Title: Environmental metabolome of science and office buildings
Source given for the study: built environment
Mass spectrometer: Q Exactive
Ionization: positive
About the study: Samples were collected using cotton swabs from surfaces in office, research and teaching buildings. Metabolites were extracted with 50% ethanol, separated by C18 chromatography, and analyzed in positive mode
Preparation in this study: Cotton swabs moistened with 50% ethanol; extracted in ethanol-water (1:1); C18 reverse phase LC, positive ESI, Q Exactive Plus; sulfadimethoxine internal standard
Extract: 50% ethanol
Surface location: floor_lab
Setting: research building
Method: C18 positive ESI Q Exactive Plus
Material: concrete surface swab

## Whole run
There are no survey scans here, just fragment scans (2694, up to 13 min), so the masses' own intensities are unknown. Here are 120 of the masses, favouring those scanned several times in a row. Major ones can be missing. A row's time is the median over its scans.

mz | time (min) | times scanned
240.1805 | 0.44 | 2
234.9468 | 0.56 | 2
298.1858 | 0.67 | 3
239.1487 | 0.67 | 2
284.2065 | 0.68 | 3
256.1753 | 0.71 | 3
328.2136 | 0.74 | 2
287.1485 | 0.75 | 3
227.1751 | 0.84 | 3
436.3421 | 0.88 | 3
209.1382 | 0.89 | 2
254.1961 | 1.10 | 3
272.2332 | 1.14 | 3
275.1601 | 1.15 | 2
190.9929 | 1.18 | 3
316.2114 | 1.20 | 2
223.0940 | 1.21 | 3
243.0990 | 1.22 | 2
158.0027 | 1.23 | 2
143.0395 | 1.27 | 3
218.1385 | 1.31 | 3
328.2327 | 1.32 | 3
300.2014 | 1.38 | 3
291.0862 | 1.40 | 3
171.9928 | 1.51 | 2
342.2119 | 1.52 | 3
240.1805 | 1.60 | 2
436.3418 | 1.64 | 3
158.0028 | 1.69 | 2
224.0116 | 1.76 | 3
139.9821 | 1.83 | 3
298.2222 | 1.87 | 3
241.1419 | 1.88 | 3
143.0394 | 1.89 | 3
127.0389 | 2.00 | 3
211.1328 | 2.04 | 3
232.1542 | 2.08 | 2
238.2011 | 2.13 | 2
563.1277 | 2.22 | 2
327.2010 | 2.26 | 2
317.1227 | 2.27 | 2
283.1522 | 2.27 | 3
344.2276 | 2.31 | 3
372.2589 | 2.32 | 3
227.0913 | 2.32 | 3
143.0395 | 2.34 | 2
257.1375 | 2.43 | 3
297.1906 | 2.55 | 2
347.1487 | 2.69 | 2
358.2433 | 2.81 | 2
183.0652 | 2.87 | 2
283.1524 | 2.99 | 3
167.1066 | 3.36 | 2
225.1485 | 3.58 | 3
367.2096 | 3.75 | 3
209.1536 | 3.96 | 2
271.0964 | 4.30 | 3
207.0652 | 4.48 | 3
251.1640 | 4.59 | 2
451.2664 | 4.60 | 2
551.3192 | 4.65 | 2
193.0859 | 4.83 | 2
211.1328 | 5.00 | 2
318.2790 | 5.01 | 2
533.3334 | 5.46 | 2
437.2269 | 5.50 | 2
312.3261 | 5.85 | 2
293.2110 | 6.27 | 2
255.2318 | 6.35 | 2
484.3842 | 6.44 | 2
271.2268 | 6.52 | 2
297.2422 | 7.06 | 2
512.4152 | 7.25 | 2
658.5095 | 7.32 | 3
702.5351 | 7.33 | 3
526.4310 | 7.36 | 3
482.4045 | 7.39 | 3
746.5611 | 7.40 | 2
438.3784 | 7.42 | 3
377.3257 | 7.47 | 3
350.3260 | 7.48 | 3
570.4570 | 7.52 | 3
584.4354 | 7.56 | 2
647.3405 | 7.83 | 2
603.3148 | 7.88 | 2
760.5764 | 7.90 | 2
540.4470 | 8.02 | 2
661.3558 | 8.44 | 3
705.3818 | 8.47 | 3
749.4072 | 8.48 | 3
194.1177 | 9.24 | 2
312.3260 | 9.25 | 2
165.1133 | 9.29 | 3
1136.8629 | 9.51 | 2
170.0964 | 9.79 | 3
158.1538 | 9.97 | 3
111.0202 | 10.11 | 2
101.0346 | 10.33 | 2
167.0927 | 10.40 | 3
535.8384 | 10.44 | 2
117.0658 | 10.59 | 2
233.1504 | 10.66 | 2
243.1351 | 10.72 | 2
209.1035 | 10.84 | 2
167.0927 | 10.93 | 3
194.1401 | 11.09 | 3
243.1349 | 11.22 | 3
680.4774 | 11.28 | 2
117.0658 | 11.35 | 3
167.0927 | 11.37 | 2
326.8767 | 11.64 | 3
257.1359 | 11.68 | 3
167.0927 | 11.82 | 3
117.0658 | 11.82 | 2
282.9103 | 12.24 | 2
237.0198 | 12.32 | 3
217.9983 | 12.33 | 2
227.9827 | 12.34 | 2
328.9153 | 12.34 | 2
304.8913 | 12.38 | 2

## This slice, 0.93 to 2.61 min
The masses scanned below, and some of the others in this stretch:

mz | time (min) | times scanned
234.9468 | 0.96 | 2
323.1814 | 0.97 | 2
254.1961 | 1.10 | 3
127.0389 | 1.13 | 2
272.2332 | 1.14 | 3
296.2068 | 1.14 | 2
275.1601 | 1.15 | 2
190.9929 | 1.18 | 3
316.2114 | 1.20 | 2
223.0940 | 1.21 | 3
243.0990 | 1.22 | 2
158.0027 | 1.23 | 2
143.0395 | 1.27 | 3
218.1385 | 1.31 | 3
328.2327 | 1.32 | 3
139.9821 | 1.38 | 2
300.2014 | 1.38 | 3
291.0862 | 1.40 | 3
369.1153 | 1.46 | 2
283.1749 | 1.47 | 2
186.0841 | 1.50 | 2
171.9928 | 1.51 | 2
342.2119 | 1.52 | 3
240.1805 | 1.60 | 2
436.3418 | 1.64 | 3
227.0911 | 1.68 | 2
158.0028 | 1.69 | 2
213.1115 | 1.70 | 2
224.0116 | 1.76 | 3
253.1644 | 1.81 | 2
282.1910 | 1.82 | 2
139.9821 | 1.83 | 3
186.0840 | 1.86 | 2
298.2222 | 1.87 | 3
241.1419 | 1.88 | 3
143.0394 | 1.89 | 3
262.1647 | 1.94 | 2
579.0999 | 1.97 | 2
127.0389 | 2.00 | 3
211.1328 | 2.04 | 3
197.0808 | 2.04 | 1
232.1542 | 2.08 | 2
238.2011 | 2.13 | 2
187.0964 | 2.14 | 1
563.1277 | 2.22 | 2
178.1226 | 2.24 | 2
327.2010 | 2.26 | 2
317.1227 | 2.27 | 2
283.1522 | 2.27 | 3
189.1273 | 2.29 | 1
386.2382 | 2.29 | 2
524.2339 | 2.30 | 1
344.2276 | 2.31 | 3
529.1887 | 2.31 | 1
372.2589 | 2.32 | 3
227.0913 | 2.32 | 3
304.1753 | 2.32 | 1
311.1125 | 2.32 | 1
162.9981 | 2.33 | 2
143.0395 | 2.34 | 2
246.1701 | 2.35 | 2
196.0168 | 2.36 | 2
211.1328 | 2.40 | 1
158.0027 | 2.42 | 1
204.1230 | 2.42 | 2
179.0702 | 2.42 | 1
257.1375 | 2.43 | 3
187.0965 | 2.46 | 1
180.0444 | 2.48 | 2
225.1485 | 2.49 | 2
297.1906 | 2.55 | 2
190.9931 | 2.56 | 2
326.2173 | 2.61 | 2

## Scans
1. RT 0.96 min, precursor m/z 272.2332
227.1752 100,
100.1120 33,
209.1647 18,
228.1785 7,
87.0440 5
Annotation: Neutral losses: C2H7N to 227.1752. Tentative formulas, best first: C14H30N3O2+, score 0.80. If right, neutral C14H29N3O2, [M+H]+. Assuming C14H30N3O2+: peaks explained: 227.1752 C12H23N2O2+, 209.1647 C12H21N2O+, 100.1120 C6H14N+, 87.0440 C4H7O2+. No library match.

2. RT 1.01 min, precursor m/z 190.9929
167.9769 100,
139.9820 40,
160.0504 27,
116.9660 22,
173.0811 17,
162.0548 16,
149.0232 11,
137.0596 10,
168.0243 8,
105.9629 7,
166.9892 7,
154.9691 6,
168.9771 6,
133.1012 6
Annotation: Likely inorganic or metal-containing ion.

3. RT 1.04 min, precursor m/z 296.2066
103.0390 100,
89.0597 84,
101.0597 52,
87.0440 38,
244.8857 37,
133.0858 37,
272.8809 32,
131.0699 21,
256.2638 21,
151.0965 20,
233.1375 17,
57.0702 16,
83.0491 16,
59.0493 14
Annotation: Best ion formula, uncertain: C13H30NO6+.
Annotated peaks:
  m/z 233.1375 C11H21O5+
  m/z 151.0965 C6H15O4+
  m/z 133.0858 C6H13O3+
  m/z 131.0699 C6H11O3+
  m/z 103.0390 C4H7O3+
  m/z 101.0597 C5H9O2+
  m/z 89.0597 C4H9O2+
  m/z 87.0440 C4H7O2+
  m/z 83.0491 C5H7O+
  m/z 59.0493 C3H7O+
  m/z 57.0702 C4H9+

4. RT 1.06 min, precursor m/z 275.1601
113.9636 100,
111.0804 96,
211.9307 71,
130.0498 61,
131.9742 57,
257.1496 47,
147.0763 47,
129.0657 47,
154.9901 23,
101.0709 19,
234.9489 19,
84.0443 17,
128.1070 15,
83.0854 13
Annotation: Likely formula C12H22N2O5 ([M+H]+, ion C12H23N2O5+).
Annotated peaks:
  m/z 257.1496 C12H21N2O4+
  m/z 147.0763 C5H11N2O3+
  m/z 130.0498 C5H8NO3+
  m/z 129.0657 C5H9N2O2+
  m/z 128.1070 C7H14NO+
  m/z 111.0804 C7H11O+
  m/z 101.0709 C4H9N2O+
  m/z 84.0443 C4H6NO+
  m/z 83.0854 C6H11+
Candidates for C12H22N2O5 [M+H]+, with the chance of each:
  N(2)-(3-hydroxy-3-methylhexanoyl)-glutamine, CCCC(C)(O)CC(=O)NC(CCC(N)=O)C(=O)O (0.10)
  5-amino-2-(3-hydroxyheptanoylamino)-5-oxopentanoic acid, CCCCC(O)CC(=O)NC(CCC(N)=O)C(=O)O (in silico) (0.03)
  none of these (0.87)

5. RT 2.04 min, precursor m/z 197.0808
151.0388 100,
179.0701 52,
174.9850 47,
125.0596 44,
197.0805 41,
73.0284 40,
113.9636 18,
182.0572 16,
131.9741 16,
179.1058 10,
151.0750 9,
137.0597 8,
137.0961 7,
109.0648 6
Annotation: Likely formula C10H12O4 ([M+H]+, ion C10H13O4+). Likely class: Organooxygen compounds.
Annotated peaks:
  m/z 197.0805 C10H13O4+ (precursor)
  m/z 182.0572 C9H10O4+•
  m/z 179.0701 C10H11O3+
  m/z 151.0750 C9H11O2+
  m/z 151.0388 C8H7O3+
  m/z 137.0597 C8H9O2+
  m/z 125.0596 C7H9O2+
  m/z 109.0648 C7H9O+
  m/z 73.0284 C3H5O2+
Candidates for C10H12O4 [M+H]+, with the chance of each:
  beta-Hydroxypropiovanillone, COc1cc(C(=O)CCO)ccc1O (0.20)
  none of these (0.80)

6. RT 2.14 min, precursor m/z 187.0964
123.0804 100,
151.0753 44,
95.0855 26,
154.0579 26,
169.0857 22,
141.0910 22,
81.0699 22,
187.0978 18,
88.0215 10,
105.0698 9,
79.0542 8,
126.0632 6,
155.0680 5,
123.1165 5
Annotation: The ion is C9H15O4+.
Annotated peaks:
  m/z 187.0978 C9H15O4+ (precursor)
  m/z 169.0857 C9H13O3+
  m/z 151.0753 C9H11O2+
  m/z 141.0910 C8H13O2+
  m/z 123.0804 C8H11O+
  m/z 105.0698 C8H9+
  m/z 95.0855 C7H11+
  m/z 81.0699 C6H9+
  m/z 79.0542 C6H7+

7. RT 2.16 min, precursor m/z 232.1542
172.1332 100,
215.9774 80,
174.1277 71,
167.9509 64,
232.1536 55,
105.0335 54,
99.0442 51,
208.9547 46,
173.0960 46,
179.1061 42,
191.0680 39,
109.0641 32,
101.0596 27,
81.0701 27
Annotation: The ion is C11H22NO4+.
Annotated peaks:
  m/z 232.1536 C11H22NO4+ (precursor)
  m/z 179.1061 C11H15O2+
  m/z 172.1332 C9H18NO2+
  m/z 109.0641 C7H9O+
  m/z 105.0335 C7H5O+
  m/z 101.0596 C5H9O2+
  m/z 99.0442 C5H7O2+
  m/z 81.0701 C6H9+

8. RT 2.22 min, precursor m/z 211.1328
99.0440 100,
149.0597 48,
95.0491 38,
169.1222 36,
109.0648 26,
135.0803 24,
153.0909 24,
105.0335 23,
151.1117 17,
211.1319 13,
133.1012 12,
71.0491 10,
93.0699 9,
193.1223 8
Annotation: The ion is C12H19O3+.
Annotated peaks:
  m/z 211.1319 C12H19O3+ (precursor)
  m/z 193.1223 C12H17O2+
  m/z 169.1222 C10H17O2+
  m/z 153.0909 C9H13O2+
  m/z 151.1117 C10H15O+
  m/z 149.0597 C9H9O2+
  m/z 135.0803 C9H11O+
  m/z 133.1012 C10H13+
  m/z 109.0648 C7H9O+
  m/z 105.0335 C7H5O+
  m/z 99.0440 C5H7O2+
  m/z 95.0491 C6H7O+
  m/z 93.0699 C7H9+
  m/z 71.0491 C4H7O+

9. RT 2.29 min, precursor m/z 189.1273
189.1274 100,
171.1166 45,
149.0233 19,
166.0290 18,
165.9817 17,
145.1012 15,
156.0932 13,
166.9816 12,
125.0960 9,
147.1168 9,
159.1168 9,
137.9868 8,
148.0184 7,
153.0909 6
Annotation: The ion is C13H17O+.
Annotated peaks:
  m/z 189.1274 C13H17O+ (precursor)
  m/z 171.1166 C13H15+
  m/z 159.1168 C12H15+
  m/z 156.0932 C12H12+•
  m/z 147.1168 C11H15+
  m/z 145.1012 C11H13+
  m/z 125.0960 C8H13O+

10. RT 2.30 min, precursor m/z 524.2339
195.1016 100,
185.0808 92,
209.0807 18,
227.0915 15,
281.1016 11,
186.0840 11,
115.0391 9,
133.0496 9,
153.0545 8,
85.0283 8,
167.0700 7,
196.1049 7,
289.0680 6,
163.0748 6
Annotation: Likely formula C22H34O13 ([M+NH4]+, ion C22H38NO13+). Likely class: Organooxygen compounds.
Annotated peaks:
  m/z 281.1016 C14H17O6+
  m/z 227.0915 C11H15O5+
  m/z 209.0807 C11H13O4+
  m/z 195.1016 C11H15O3+
  m/z 185.0808 C9H13O4+
  m/z 167.0700 C9H11O3+
  m/z 163.0748 C10H11O2+
  m/z 153.0545 C8H9O3+
  m/z 133.0496 C5H9O4+
  m/z 115.0391 C5H7O3+
  m/z 85.0283 C4H5O2+

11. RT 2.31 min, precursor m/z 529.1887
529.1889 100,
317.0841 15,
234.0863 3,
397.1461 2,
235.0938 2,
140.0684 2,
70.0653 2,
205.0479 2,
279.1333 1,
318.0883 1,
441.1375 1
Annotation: Comes out with scan 10, and together they fit one molecule, C22H34O13, as [M+NH4]+ there and [M+Na]+ here. Without that clue: Neutral losses: C5H8O4 to 397.1461. Fragments with one fitting formula: 70.0653 C4H8N+. Formula: undetermined. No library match.

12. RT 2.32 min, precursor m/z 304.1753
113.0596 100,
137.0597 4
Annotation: The ion is C14H26NO6+. Likely class: Carboxylic acids and derivatives.
Annotated peaks:
  m/z 137.0597 C8H9O2+
  m/z 113.0596 C6H9O2+

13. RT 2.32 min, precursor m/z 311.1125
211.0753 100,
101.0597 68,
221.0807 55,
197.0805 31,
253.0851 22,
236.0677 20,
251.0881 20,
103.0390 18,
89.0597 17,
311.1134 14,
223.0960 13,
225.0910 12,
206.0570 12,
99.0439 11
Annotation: Best ion formula, uncertain: C15H19O7+.
Annotated peaks:
  m/z 311.1134 C15H19O7+ (precursor)
  m/z 236.0677 C12H12O5+•
  m/z 223.0960 C12H15O4+
  m/z 221.0807 C12H13O4+
  m/z 211.0753 C14H11O2+
  m/z 206.0570 C11H10O4+•
  m/z 197.0805 C10H13O4+
  m/z 103.0390 C4H7O3+
  m/z 101.0597 C5H9O2+
  m/z 99.0439 C5H7O2+
  m/z 89.0597 C4H9O2+

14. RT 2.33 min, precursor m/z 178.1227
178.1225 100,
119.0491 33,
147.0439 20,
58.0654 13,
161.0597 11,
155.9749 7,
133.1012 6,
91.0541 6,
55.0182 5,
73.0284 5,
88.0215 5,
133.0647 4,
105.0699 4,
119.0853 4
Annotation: The ion is C11H16NO+.
Annotated peaks:
  m/z 178.1225 C11H16NO+ (precursor)
  m/z 133.1012 C10H13+
  m/z 133.0647 C9H9O+
  m/z 119.0853 C9H11+
  m/z 119.0491 C8H7O+
  m/z 105.0699 C8H9+
  m/z 91.0541 C7H7+
  m/z 58.0654 C3H8N+
  m/z 55.0182 C3H3O+
Candidates for C11H16NO [M]+, with the chance of each:
  trimethyl(phenacyl)azanium, C[N+](C)(C)CC(=O)c1ccccc1 (0.33)
  none of these (0.67)

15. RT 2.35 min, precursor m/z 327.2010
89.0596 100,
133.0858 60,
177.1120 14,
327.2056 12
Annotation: The ion is C14H31O8+. Likely class: Organooxygen compounds.
Annotated peaks:
  m/z 177.1120 C8H17O4+
  m/z 133.0858 C6H13O3+
  m/z 89.0596 C4H9O2+

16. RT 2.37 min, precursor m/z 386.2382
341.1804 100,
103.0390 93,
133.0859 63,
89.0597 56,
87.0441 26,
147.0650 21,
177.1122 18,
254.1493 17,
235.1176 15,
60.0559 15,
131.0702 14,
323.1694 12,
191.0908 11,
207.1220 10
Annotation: Likely formula C16H32O9 ([M+NH4]+, ion C16H36NO9+).
Annotated peaks:
  m/z 341.1804 C14H29O9+
  m/z 323.1694 C14H27O8+
  m/z 207.1220 C9H19O5+
  m/z 191.0908 C8H15O5+
  m/z 177.1122 C8H17O4+
  m/z 147.0650 C6H11O4+
  m/z 133.0859 C6H13O3+
  m/z 131.0702 C6H11O3+
  m/z 103.0390 C4H7O3+
  m/z 89.0597 C4H9O2+
  m/z 87.0441 C4H7O2+
Candidates for C16H32O9 [M+NH4]+, with the chance of each:
  CCOC(=O)COCCOCCOCCOCCOCCOCCO (0.14)
  none of these (0.86)

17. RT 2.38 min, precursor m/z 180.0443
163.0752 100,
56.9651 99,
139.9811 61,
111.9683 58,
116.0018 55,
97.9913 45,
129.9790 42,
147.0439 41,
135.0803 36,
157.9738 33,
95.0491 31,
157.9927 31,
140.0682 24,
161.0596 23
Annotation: Formula: undetermined. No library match.

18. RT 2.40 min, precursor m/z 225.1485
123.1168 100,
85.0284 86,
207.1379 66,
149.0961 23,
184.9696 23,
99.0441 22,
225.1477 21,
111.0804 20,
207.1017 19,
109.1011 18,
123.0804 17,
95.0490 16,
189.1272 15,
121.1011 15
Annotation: The ion is C13H21O3+.
Annotated peaks:
  m/z 225.1477 C13H21O3+ (precursor)
  m/z 207.1379 C13H19O2+
  m/z 189.1272 C13H17O+
  m/z 149.0961 C10H13O+
  m/z 123.1168 C9H15+
  m/z 123.0804 C8H11O+
  m/z 121.1011 C9H13+
  m/z 111.0804 C7H11O+
  m/z 109.1011 C8H13+
  m/z 99.0441 C5H7O2+
  m/z 95.0490 C6H7O+
  m/z 85.0284 C4H5O2+

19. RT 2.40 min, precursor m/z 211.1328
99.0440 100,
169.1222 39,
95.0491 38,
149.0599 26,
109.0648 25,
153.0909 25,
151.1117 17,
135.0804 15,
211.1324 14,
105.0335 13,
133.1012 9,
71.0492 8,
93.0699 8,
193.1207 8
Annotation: The ion is C12H19O3+.
Annotated peaks:
  m/z 211.1324 C12H19O3+ (precursor)
  m/z 169.1222 C10H17O2+
  m/z 153.0909 C9H13O2+
  m/z 151.1117 C10H15O+
  m/z 149.0599 C9H9O2+
  m/z 135.0804 C9H11O+
  m/z 133.1012 C10H13+
  m/z 109.0648 C7H9O+
  m/z 105.0335 C7H5O+
  m/z 99.0440 C5H7O2+
  m/z 95.0491 C6H7O+
  m/z 93.0699 C7H9+
  m/z 71.0492 C4H7O+

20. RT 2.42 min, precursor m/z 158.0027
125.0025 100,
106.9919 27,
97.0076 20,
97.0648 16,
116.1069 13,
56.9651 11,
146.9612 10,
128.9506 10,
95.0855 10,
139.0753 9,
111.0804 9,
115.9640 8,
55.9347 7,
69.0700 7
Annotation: Formula: undetermined. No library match.

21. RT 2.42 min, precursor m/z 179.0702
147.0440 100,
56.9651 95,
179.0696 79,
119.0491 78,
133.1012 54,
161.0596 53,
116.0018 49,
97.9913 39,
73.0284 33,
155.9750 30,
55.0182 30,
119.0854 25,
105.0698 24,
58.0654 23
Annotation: Neutral losses: H2O to 161.0596, CH4O to 147.0440, C2H4O2 to 119.0491, C2H2O3 to 105.0698. Fragments with one fitting formula: 119.0854 C9H11+, 105.0698 C8H9+, 73.0284 C3H5O2+, 58.0654 C3H8N+, 55.0182 C3H3O+. Formula: undetermined. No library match.

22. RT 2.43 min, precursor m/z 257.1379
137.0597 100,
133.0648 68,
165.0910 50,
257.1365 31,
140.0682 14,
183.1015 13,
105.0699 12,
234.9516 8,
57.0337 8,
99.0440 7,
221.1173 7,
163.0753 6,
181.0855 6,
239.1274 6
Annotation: Likely formula C13H20O5 ([M+H]+, ion C13H21O5+).
Annotated peaks:
  m/z 257.1365 C13H21O5+ (precursor)
  m/z 239.1274 C13H19O4+
  m/z 221.1173 C13H17O3+
  m/z 183.1015 C10H15O3+
  m/z 181.0855 C10H13O3+
  m/z 165.0910 C10H13O2+
  m/z 163.0753 C10H11O2+
  m/z 137.0597 C8H9O2+
  m/z 133.0648 C9H9O+
  m/z 105.0699 C8H9+
  m/z 99.0440 C5H7O2+
  m/z 57.0337 C3H5O+
Candidates for C13H20O5 [M+H]+, with the chance of each:
  2-[4-(3-Hydroxypropyl)-2-methoxyphenoxy]-1,3-propanediol, COc1cc(CCCO)ccc1OC(CO)CO (0.18)
  none of these (0.82)

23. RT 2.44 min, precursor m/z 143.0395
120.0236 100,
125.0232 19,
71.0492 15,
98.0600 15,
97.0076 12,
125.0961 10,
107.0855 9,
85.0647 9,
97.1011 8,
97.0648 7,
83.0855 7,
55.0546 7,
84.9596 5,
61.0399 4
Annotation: Fragments with one fitting formula: 98.0600 C5H8NO+, 97.0648 C6H9O+, 71.0492 C4H7O+. Formula: undetermined. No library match.

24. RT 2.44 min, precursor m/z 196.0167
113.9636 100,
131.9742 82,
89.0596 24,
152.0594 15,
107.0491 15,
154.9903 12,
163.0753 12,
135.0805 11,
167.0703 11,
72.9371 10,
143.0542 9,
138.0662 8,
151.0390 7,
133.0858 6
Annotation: Probably not a sample metabolite as such: iron adduct ion, FeC6H10N3O+.

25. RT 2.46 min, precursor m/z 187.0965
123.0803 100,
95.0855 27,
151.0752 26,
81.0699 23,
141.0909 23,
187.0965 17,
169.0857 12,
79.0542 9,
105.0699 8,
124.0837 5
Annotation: The ion is C9H15O4+.
Annotated peaks:
  m/z 187.0965 C9H15O4+ (precursor)
  m/z 169.0857 C9H13O3+
  m/z 151.0752 C9H11O2+
  m/z 141.0909 C8H13O2+
  m/z 123.0803 C8H11O+
  m/z 105.0699 C8H9+
  m/z 95.0855 C7H11+
  m/z 81.0699 C6H9+
  m/z 79.0542 C6H7+

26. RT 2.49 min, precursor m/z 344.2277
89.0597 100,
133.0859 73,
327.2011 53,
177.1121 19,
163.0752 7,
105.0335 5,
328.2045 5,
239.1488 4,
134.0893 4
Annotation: [M+NH4]+ of C14H30O8: heptaethylene glycol, OCCOCCOCCOCCOCCOCCOCCO. Likely class: Organooxygen compounds.
Annotated peaks:
  m/z 327.2011 C14H31O8+
  m/z 239.1488 C10H23O6+ (*OCCOCCOCCOCCOCCO)
  m/z 177.1121 C8H17O4+ (*CCOCCOCCOCCO)
  m/z 163.0752 C10H11O2+
  m/z 133.0859 C6H13O3+ (*CCOCCOCCO)
  m/z 105.0335 C7H5O+
  m/z 89.0597 C4H9O2+ (*CCOCCO)
Candidates for C14H30O8 [M+NH4]+, with the chance of each:
  heptaethylene glycol, OCCOCCOCCOCCOCCOCCOCCO (0.96)
  none of these (0.04)

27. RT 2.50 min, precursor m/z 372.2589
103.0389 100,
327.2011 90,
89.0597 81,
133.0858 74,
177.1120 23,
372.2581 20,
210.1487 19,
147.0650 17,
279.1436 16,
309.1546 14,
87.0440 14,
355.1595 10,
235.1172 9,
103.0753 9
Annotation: Likely formula C16H34O8 ([M+NH4]+, ion C16H38NO8+).
Annotated peaks:
  m/z 372.2581 C16H38NO8+ (precursor)
  m/z 327.2011 C14H31O8+
  m/z 177.1120 C8H17O4+
  m/z 147.0650 C6H11O4+
  m/z 133.0858 C6H13O3+
  m/z 103.0753 C5H11O2+
  m/z 103.0389 C4H7O3+
  m/z 89.0597 C4H9O2+
  m/z 87.0440 C4H7O2+
Candidates for C16H34O8 [M+NH4]+, with the chance of each:
  CCOCCOCCOCCOCCOCCOCCOCCO (0.13)
  none of these (0.87)

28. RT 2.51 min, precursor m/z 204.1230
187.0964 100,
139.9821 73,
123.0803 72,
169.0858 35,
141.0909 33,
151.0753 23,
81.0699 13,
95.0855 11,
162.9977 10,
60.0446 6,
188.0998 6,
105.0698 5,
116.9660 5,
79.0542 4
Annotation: Likely formula C9H14O4 ([M+NH4]+, ion C9H18NO4+).
Annotated peaks:
  m/z 187.0964 C9H15O4+
  m/z 169.0858 C9H13O3+
  m/z 151.0753 C9H11O2+
  m/z 141.0909 C8H13O2+
  m/z 123.0803 C8H11O+
  m/z 105.0698 C8H9+
  m/z 95.0855 C7H11+
  m/z 81.0699 C6H9+
  m/z 79.0542 C6H7+

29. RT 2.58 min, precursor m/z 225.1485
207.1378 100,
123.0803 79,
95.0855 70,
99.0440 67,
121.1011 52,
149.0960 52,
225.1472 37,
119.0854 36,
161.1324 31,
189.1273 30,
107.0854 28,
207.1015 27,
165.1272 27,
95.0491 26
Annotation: The ion is C13H21O3+.
Annotated peaks:
  m/z 225.1472 C13H21O3+ (precursor)
  m/z 207.1378 C13H19O2+
  m/z 189.1273 C13H17O+
  m/z 165.1272 C11H17O+
  m/z 161.1324 C12H17+
  m/z 149.0960 C10H13O+
  m/z 123.0803 C8H11O+
  m/z 121.1011 C9H13+
  m/z 119.0854 C9H11+
  m/z 107.0854 C8H11+
  m/z 99.0440 C5H7O2+
  m/z 95.0855 C7H11+
  m/z 95.0491 C6H7O+

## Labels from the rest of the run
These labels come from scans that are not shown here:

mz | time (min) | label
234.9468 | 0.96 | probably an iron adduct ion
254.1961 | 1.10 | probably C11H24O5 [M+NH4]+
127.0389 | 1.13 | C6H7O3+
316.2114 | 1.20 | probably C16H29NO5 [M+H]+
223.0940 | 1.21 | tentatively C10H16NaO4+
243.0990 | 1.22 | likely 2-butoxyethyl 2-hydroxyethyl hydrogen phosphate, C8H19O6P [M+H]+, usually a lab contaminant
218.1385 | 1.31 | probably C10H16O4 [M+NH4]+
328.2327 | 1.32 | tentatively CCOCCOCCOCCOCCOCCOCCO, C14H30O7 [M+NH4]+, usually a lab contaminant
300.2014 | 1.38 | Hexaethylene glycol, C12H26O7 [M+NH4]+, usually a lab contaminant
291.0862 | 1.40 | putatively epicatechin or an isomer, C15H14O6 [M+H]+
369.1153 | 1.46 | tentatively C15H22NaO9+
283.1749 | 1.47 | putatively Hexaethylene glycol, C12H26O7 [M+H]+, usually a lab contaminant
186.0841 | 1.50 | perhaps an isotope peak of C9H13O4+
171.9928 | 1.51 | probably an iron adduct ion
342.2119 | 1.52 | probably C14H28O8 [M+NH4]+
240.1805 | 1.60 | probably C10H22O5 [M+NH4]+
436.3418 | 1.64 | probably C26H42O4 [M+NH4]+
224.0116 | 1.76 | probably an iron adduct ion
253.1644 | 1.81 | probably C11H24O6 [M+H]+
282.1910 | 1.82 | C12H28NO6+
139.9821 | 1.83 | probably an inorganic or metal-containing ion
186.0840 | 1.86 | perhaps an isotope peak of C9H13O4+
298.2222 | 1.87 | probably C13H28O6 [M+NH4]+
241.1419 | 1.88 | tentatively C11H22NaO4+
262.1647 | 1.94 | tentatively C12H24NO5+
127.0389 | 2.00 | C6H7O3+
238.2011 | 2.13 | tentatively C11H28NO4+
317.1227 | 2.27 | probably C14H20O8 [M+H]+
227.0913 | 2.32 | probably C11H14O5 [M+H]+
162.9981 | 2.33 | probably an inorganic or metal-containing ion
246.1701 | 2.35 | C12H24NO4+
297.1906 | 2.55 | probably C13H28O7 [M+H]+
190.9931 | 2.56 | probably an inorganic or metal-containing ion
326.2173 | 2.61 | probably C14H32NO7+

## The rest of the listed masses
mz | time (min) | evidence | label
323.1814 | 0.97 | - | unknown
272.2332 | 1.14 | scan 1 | unknown
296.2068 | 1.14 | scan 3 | tentatively C13H30NO6+
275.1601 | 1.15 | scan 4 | probably C12H22N2O5 [M+H]+
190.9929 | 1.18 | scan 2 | probably an inorganic or metal-containing ion
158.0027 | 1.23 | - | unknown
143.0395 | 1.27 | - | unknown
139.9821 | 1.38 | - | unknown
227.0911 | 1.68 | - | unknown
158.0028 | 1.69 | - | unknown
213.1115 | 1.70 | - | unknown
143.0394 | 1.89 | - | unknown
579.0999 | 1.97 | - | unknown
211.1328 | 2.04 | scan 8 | C12H19O3+
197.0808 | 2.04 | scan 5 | probably C10H12O4 [M+H]+
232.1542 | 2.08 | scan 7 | C11H22NO4+
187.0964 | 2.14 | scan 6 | C9H15O4+
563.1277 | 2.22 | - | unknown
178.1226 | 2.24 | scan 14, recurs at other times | C11H16NO+ (perhaps background, or a peak's tail)
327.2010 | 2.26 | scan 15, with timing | probably [M+H]+ of the molecule that gives 344.2276 (heptaethylene glycol), usually a lab contaminant
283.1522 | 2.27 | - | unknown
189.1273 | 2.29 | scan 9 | C13H17O+
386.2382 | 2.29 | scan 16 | probably C16H32O9 [M+NH4]+
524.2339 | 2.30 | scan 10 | probably C22H34O13 [M+NH4]+
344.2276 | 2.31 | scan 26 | heptaethylene glycol, C14H30O8 [M+NH4]+, usually a lab contaminant
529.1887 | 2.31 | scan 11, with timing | probably [M+Na]+ of the molecule that gives 524.2339 (C22H34O13)
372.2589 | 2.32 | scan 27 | probably C16H34O8 [M+NH4]+, in a PEG-type series, so probably a contaminant
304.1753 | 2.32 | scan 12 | C14H26NO6+
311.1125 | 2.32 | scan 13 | tentatively C15H19O7+
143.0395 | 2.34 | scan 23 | unknown
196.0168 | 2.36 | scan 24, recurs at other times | probably an iron adduct ion (perhaps background, or a peak's tail)
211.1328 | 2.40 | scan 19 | C12H19O3+
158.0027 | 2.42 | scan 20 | unknown
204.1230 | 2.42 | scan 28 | probably C9H14O4 [M+NH4]+
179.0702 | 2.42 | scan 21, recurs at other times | unknown (perhaps background, or a peak's tail)
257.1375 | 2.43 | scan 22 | probably C13H20O5 [M+H]+
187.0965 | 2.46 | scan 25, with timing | probably [M+H]+ of the molecule that gives 204.1230 (C9H14O4)
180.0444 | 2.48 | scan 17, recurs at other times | unknown (perhaps background, or a peak's tail)
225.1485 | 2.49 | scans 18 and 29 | C13H21O3+

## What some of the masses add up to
- At 2.30 min, 2 masses probably come from one molecule, C22H34O13: 524.2339 [M+NH4]+ and 529.1887 [M+Na]+.
- At 2.31 min, 2 masses probably come from one molecule, heptaethylene glycol (C14H30O8), usually a lab contaminant: 344.2276 [M+NH4]+ and 327.2010 [M+H]+.
- At 2.42 min, 2 masses probably come from one molecule, C9H14O4: 204.1230 [M+NH4]+ and 187.0965 [M+H]+.